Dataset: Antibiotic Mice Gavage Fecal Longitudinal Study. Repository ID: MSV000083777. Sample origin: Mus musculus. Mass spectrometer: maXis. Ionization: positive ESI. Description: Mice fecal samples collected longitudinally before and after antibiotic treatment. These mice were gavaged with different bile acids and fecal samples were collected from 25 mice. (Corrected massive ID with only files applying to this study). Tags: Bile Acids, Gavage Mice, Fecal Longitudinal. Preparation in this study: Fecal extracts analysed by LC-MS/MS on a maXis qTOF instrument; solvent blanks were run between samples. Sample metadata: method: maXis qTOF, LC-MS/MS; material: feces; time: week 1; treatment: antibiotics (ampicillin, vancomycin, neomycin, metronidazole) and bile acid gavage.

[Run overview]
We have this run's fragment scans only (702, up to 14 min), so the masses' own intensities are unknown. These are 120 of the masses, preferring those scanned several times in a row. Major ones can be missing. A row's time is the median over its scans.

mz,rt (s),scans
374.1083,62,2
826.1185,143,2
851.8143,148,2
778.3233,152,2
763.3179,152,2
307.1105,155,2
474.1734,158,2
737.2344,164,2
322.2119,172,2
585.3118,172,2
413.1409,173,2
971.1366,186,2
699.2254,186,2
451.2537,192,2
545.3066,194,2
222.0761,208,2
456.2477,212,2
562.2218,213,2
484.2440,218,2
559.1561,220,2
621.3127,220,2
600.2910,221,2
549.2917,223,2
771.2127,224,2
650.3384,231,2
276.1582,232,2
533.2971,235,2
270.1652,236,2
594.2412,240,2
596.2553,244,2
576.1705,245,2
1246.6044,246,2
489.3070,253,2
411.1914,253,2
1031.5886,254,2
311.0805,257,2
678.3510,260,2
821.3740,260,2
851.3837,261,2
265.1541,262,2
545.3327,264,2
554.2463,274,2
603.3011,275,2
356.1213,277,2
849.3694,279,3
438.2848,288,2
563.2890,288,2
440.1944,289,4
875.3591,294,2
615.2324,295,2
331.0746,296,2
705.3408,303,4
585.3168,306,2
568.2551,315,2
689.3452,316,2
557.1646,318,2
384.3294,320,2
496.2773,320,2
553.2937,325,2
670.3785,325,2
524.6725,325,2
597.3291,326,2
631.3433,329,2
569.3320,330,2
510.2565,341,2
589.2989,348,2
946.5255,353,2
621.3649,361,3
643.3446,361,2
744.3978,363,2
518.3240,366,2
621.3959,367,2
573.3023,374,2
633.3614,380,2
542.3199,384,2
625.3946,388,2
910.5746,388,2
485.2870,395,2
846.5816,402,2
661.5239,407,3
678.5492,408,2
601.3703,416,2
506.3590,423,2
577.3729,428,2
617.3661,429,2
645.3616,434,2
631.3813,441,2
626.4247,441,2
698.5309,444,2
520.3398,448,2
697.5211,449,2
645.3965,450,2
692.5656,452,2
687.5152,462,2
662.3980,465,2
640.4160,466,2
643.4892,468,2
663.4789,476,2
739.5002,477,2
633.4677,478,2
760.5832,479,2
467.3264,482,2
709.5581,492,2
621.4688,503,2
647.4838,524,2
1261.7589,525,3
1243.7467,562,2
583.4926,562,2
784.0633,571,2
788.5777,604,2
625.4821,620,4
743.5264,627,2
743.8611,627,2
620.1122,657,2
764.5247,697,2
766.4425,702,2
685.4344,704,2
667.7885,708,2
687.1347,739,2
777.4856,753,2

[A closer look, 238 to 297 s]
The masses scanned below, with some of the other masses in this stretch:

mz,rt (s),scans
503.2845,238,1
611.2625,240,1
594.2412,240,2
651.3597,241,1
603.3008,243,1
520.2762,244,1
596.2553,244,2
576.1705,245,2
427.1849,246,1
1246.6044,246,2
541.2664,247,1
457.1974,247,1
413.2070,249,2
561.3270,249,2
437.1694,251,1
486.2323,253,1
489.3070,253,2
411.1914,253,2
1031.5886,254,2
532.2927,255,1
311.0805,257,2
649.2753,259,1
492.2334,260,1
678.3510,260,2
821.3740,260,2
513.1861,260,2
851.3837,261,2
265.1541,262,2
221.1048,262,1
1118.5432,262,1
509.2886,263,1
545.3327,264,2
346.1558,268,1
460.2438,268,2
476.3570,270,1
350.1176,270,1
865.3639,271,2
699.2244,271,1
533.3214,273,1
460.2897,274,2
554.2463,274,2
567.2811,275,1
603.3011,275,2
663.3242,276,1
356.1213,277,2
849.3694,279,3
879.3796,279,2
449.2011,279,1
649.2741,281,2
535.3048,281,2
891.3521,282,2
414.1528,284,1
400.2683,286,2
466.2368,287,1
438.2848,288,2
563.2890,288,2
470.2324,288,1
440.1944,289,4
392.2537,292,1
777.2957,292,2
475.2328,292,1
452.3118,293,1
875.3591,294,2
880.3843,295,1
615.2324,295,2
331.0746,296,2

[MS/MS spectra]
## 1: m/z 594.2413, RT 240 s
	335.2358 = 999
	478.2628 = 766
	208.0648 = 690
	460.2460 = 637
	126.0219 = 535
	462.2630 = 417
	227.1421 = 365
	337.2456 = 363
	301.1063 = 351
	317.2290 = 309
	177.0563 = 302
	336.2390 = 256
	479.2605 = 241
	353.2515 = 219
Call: C26H44NO10S2+; most likely C26H43NO10S2 as [M+H]+. No structure assigned. Estimated probability 0.79. Likely class: Steroids and steroid derivatives.

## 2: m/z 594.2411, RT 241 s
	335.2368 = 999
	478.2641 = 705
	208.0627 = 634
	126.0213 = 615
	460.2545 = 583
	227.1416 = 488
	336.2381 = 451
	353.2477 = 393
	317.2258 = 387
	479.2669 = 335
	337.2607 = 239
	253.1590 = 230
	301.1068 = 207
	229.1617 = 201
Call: C26H44NO10S2+; most likely C26H43NO10S2 as [M+H]+. No structure assigned. Estimated probability 0.78.

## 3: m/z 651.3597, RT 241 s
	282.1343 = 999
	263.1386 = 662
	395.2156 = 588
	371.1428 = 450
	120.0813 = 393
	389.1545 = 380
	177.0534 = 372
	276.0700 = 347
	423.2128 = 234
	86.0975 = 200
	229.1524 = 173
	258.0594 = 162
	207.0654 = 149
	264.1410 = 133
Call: C32H51N4O10+; most likely C32H50N4O10 as [M+H]+. No structure assigned. A better scan would help confirm this. Estimated probability 0.85.
Candidates for C32H50N4O10 [M+H]+, with the chance of each: CC(C)CC(NC(=O)C(Cc1ccccc1)NCC(=O)C(O)C(O)C(O)CO)C(=O)NC(CC(C)C)C(=O)N1CCCC1C(=O)O (in silico): 0.14 | something else: 0.86

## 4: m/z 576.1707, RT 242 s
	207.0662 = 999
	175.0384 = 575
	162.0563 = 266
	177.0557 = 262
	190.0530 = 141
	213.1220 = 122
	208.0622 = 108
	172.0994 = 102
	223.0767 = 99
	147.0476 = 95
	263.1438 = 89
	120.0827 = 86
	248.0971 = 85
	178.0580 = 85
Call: Ion formula probably C27H30NO13+. A better scan would help confirm this. Estimated probability 0.86.

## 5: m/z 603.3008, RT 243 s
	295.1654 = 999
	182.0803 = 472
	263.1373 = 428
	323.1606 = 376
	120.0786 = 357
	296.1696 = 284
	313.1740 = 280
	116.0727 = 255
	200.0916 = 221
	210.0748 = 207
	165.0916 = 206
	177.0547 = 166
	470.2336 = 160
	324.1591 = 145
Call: Ion formula probably C30H43N4O9+. Estimated probability 0.69.

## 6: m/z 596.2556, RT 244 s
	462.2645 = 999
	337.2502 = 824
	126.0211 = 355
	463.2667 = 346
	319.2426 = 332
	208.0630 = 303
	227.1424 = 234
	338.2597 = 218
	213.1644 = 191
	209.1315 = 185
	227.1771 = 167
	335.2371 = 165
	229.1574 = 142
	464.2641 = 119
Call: [M+H]+ of C26H45NO10S2; a weak lead is 3-Sulfocholyltaurine, CC(CCC(=O)NCCS(=O)(=O)O)C1CCC2C3C(O)CC4CC(OS(=O)(=O)O)CCC4(C)C3CC(O)C12C or something close to it. Estimated probability 0.52.
Candidates for C26H45NO10S2 [M+H]+, with the chance of each: 3-Sulfocholyltaurine, CC(CCC(=O)NCCS(=O)(=O)O)C1CCC2C3C(O)CC4CC(OS(=O)(=O)O)CCC4(C)C3CC(O)C12C: 0.40 | CC(CCC(=O)NCCS(=O)(=O)O)C1CCC2C3C(OS(=O)(=O)O)CC4CC(O)CCC4(C)C3CC(O)C12C: 0.13 | CC(CCC(=O)NCCS(=O)(=O)O)C1CCC2C3C(OS(=O)(=O)O)C(O)C4CC(O)CCC4(C)C3CCC12C: 0.06 | something else: 0.41

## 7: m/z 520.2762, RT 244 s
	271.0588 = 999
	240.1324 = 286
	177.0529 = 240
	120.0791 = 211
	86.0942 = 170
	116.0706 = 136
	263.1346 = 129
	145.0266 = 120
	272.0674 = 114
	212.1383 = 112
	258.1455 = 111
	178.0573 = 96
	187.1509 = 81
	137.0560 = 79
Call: Ion formula probably C25H38N5O7+. Estimated probability 0.53.

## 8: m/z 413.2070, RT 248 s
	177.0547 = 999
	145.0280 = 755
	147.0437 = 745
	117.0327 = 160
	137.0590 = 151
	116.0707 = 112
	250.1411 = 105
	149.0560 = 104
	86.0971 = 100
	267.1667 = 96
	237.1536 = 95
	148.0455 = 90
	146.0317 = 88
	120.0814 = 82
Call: C23H29N2O5+; most likely C23H28N2O5 as [M+H]+. No structure assigned. Estimated probability 0.83.
Candidates for C23H28N2O5 [M+H]+, with the chance of each: COc1cc(C=CC(=O)NCCCCNC(=O)CCc2ccc(O)cc2)ccc1O (in silico): 0.15 | COc1cc(C=CC(=O)N(CCCCN)C(=O)CCc2ccc(O)cc2)ccc1O (in silico): 0.03 | something else: 0.82

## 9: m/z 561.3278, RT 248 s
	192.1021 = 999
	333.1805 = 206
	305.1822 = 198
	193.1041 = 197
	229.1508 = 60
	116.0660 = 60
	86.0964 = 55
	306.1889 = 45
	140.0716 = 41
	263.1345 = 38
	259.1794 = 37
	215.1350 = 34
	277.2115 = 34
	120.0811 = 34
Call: Ion formula probably C29H45N4O7+. Estimated probability 0.62.

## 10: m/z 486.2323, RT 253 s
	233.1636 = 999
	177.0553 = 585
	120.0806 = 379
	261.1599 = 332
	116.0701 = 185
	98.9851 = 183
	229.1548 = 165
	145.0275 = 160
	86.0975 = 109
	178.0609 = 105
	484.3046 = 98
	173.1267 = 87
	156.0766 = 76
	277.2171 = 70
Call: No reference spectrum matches. Formula: undetermined. Small ions: 120.0806 C8H10N+, 116.0701 C5H10NO2+. Possible markers: 120.0806 (phenylalanine immonium).

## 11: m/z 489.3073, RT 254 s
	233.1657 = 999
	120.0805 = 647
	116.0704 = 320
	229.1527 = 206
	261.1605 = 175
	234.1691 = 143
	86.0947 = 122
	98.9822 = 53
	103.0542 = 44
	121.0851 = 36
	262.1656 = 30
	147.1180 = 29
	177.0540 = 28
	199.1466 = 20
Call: Ion formula C26H41N4O5+; adduct and structure open. Estimated probability 1.00.

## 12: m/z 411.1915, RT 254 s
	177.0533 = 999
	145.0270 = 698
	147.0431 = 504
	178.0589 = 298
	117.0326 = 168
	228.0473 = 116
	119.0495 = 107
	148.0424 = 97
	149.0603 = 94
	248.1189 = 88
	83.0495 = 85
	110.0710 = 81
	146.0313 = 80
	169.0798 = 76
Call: [M+H]+ of C23H26N2O5, probably COc1cc(C=CC(=O)NCCCCNC(=O)C=Cc2ccc(O)cc2)ccc1O. Estimated probability 0.75.
Candidates for C23H26N2O5 [M+H]+, with the chance of each: COc1cc(C=CC(=O)NCCCCNC(=O)C=Cc2ccc(O)cc2)ccc1O: 0.75 | something else: 0.25

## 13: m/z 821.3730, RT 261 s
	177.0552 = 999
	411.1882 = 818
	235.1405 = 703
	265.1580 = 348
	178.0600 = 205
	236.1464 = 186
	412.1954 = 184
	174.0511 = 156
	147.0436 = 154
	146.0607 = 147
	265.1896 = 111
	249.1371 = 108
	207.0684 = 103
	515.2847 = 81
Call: Ion formula probably C46H53N4O10+. Estimated probability 0.90.

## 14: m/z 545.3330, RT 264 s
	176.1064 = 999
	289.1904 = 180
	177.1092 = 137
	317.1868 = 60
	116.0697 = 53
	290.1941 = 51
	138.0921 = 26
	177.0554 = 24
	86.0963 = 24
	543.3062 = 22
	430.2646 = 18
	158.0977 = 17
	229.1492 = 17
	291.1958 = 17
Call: C29H45N4O6+; most likely C29H44N4O6 as [M+H]+. No structure assigned. Estimated probability 0.78.

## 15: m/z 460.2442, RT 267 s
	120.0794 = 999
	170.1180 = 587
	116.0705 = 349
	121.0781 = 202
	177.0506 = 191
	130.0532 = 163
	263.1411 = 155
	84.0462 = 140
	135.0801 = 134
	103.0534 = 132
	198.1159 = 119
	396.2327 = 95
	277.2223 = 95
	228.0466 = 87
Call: C24H34N3O6+; most likely C24H33N3O6 as [M+H]+. No structure assigned. A better scan would help confirm this. Estimated probability 0.79.

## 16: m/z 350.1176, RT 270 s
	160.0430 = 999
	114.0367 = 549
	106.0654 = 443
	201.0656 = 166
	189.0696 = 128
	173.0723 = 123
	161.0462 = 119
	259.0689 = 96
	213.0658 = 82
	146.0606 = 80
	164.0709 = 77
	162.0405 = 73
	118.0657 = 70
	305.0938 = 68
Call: [M+H]+ of C16H19N3O4S; probably Ampicillin, CC1(C)SC2C(NC(=O)C(N)c3ccccc3)C(=O)N2C1C(=O)O or a near isomer. Estimated probability 0.88. Likely class: Lactams.

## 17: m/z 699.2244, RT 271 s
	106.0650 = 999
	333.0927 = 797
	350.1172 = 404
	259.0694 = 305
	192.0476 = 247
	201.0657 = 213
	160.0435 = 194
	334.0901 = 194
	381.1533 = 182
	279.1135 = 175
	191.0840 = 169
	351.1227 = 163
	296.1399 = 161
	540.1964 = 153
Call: [M+H]+ of C32H38N6O8S2; probably CC1(C)SC(C(NC(=O)C(N)c2ccccc2)C(=O)NC(C(=O)NC2C(=O)N3C2SC(C)(C)C3C(=O)O)c2ccccc2)NC1C(=O)O or a near isomer. Estimated probability 0.76.

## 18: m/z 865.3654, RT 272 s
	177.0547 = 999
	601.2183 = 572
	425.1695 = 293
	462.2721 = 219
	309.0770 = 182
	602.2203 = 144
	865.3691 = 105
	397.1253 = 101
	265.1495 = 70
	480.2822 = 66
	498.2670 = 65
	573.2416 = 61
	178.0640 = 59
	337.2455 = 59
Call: Ion formula probably C46H57O16+. A better scan would help confirm this.

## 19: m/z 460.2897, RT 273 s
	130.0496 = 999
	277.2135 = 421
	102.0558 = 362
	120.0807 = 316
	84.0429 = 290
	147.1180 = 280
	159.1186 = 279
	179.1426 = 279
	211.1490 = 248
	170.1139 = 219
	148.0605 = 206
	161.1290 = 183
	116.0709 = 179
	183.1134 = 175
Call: Ion formula probably C23H42NO8+.

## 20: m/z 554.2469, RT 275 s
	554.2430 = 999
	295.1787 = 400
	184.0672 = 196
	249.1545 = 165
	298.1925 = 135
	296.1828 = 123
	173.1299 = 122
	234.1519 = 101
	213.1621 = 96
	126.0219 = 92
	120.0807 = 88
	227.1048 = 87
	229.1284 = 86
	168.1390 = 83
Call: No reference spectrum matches. Formula: undetermined. Small ions: 120.0807 C8H10N+. Possible markers: 120.0807 (phenylalanine immonium).

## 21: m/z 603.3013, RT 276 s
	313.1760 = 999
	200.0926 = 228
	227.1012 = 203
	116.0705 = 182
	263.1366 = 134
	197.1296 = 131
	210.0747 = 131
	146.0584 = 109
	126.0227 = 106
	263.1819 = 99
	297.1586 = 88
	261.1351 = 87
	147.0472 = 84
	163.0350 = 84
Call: C30H43N4O9+; most likely C30H42N4O9 as [M+H]+. No structure assigned. A better scan would help confirm this. Estimated probability 0.82.

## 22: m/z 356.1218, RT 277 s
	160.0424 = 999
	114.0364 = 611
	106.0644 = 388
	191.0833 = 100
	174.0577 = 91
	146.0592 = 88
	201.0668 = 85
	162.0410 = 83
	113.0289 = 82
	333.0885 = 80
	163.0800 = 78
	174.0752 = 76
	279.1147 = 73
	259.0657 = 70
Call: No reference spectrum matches. Formula: undetermined. Small ions: 106.0644 C7H8N+.

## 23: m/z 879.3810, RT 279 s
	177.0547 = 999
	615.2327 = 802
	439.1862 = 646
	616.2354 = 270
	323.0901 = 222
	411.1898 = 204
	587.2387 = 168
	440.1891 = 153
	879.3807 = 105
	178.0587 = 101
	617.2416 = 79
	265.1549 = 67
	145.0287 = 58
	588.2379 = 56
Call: C48H55N4O12+; most likely C48H54N4O12 as [M+H]+. No structure assigned. Estimated probability 0.74.

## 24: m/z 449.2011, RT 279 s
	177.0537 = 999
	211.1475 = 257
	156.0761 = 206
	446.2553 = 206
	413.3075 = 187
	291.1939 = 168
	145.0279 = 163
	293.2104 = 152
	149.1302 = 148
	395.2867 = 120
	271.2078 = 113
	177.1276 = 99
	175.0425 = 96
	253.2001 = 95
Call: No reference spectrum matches. Formula: undetermined. Small ions: 156.0761 C6H10N3O2+.

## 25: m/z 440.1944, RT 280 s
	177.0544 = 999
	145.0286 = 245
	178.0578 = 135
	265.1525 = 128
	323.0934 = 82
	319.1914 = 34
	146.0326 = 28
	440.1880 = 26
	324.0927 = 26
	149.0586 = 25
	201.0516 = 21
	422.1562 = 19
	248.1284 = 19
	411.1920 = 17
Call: Likely metal adduct ion. Estimated probability 0.59.

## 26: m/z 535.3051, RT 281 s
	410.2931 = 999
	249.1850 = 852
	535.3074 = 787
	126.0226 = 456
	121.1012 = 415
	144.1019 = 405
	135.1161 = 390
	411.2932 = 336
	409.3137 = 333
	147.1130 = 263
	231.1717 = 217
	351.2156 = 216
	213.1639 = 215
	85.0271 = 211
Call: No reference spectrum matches. Formula: undetermined. Small ions: 144.1019 C7H14NO2+, 135.1161 C10H15+, 121.1012 C9H13+.

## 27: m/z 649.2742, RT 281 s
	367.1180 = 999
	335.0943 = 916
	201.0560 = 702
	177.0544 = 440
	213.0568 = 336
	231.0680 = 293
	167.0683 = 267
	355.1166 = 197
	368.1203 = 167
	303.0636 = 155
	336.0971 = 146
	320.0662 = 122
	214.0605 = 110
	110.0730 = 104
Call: C35H41N2O10+; most likely C35H40N2O10 as [M+H]+. No structure assigned. Estimated probability 0.83.
Candidates for C35H40N2O10 [M+H]+, with the chance of each: COc1cc(C=CC(=O)NCCCCNC(=O)C=Cc2cc(OC)c3c(c2)C(CO)C(c2cc(OC)c(O)c(OC)c2)O3)ccc1O (in silico): 0.10 | something else: 0.90

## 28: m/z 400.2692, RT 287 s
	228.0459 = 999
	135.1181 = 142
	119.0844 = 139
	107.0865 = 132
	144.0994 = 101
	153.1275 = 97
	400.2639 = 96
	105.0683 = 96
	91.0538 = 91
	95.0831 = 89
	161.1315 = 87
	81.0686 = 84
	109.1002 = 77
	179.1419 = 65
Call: Ion formula probably C21H38NO6+. A better scan would help confirm this. Some main peaks are unassigned, so the spectrum may be mixed.

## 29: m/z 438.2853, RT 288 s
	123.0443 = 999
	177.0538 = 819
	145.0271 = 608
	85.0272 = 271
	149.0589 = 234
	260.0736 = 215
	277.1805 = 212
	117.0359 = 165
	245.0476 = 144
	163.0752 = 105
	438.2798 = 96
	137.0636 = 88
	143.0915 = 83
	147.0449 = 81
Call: Ion formula probably C24H40NO6+. Estimated probability 0.55.

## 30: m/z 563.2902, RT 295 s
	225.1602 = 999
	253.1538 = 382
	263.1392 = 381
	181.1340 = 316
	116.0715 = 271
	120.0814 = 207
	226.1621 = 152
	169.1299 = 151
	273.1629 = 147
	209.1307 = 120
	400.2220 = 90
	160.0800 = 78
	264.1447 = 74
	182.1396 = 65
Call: Ion formula probably C28H43N4O6S+. Estimated probability 0.53.

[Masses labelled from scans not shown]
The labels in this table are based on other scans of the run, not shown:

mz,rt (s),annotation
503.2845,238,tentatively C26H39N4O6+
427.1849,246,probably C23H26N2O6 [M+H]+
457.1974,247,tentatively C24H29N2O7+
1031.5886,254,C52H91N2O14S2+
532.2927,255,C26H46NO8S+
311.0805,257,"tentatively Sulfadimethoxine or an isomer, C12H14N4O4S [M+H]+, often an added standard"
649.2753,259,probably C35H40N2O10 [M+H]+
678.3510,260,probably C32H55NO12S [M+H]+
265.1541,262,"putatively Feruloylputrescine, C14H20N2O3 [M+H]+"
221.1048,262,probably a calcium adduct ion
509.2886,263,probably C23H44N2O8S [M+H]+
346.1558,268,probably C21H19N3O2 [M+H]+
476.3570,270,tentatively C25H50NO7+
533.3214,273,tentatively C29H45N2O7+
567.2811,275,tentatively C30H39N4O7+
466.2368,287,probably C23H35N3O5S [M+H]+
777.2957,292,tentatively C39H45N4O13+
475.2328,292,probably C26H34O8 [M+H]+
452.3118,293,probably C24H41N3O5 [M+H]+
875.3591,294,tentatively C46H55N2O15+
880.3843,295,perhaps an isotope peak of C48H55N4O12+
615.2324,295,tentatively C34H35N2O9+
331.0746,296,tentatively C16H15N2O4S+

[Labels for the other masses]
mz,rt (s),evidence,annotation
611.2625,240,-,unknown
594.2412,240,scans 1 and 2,probably C26H43NO10S2 [M+H]+
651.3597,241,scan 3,probably C32H50N4O10 [M+H]+
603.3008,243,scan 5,tentatively C30H43N4O9+
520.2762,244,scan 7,tentatively C25H38N5O7+
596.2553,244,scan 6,"tentatively 3-Sulfocholyltaurine or an isomer, C26H45NO10S2 [M+H]+"
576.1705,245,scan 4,tentatively C27H30NO13+
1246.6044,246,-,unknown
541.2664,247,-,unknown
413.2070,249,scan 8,probably C23H28N2O5 [M+H]+
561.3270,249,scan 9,tentatively C29H45N4O7+
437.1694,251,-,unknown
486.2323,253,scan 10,unknown
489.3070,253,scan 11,C26H41N4O5+
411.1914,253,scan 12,"likely COc1cc(C=CC(=O)NCCCCNC(=O)C=Cc2ccc(O)cc2)ccc1O, C23H26N2O5 [M+H]+"
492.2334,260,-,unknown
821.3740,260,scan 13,tentatively C46H53N4O10+
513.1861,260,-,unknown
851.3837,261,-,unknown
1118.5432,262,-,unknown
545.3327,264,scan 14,probably C29H44N4O6 [M+H]+
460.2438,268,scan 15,probably C24H33N3O6 [M+H]+
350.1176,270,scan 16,"likely Ampicillin or an isomer, C16H19N3O4S [M+H]+"
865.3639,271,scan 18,tentatively C46H57O16+
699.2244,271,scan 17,"likely CC1(C)SC(C(NC(=O)C(N)c2ccccc2)C(=O)NC(C(=O)NC2C(=O)N3C2SC(C)(C)C3C(=O)O)c2ccccc2)NC1C(=O)O or an isomer, C32H38N6O8S2 [M+H]+"
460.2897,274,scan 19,tentatively C23H42NO8+
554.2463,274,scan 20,unknown
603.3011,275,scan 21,probably C30H42N4O9 [M+H]+
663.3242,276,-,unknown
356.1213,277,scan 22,unknown
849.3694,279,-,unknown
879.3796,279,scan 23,probably C48H54N4O12 [M+H]+
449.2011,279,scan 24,unknown
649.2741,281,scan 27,probably C35H40N2O10 [M+H]+
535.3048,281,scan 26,unknown
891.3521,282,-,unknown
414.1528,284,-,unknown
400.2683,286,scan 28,tentatively C21H38NO6+ (the spectrum may be mixed)
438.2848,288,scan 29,tentatively C24H40NO6+
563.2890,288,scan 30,tentatively C28H43N4O6S+
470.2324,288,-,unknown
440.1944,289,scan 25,probably a metal adduct ion
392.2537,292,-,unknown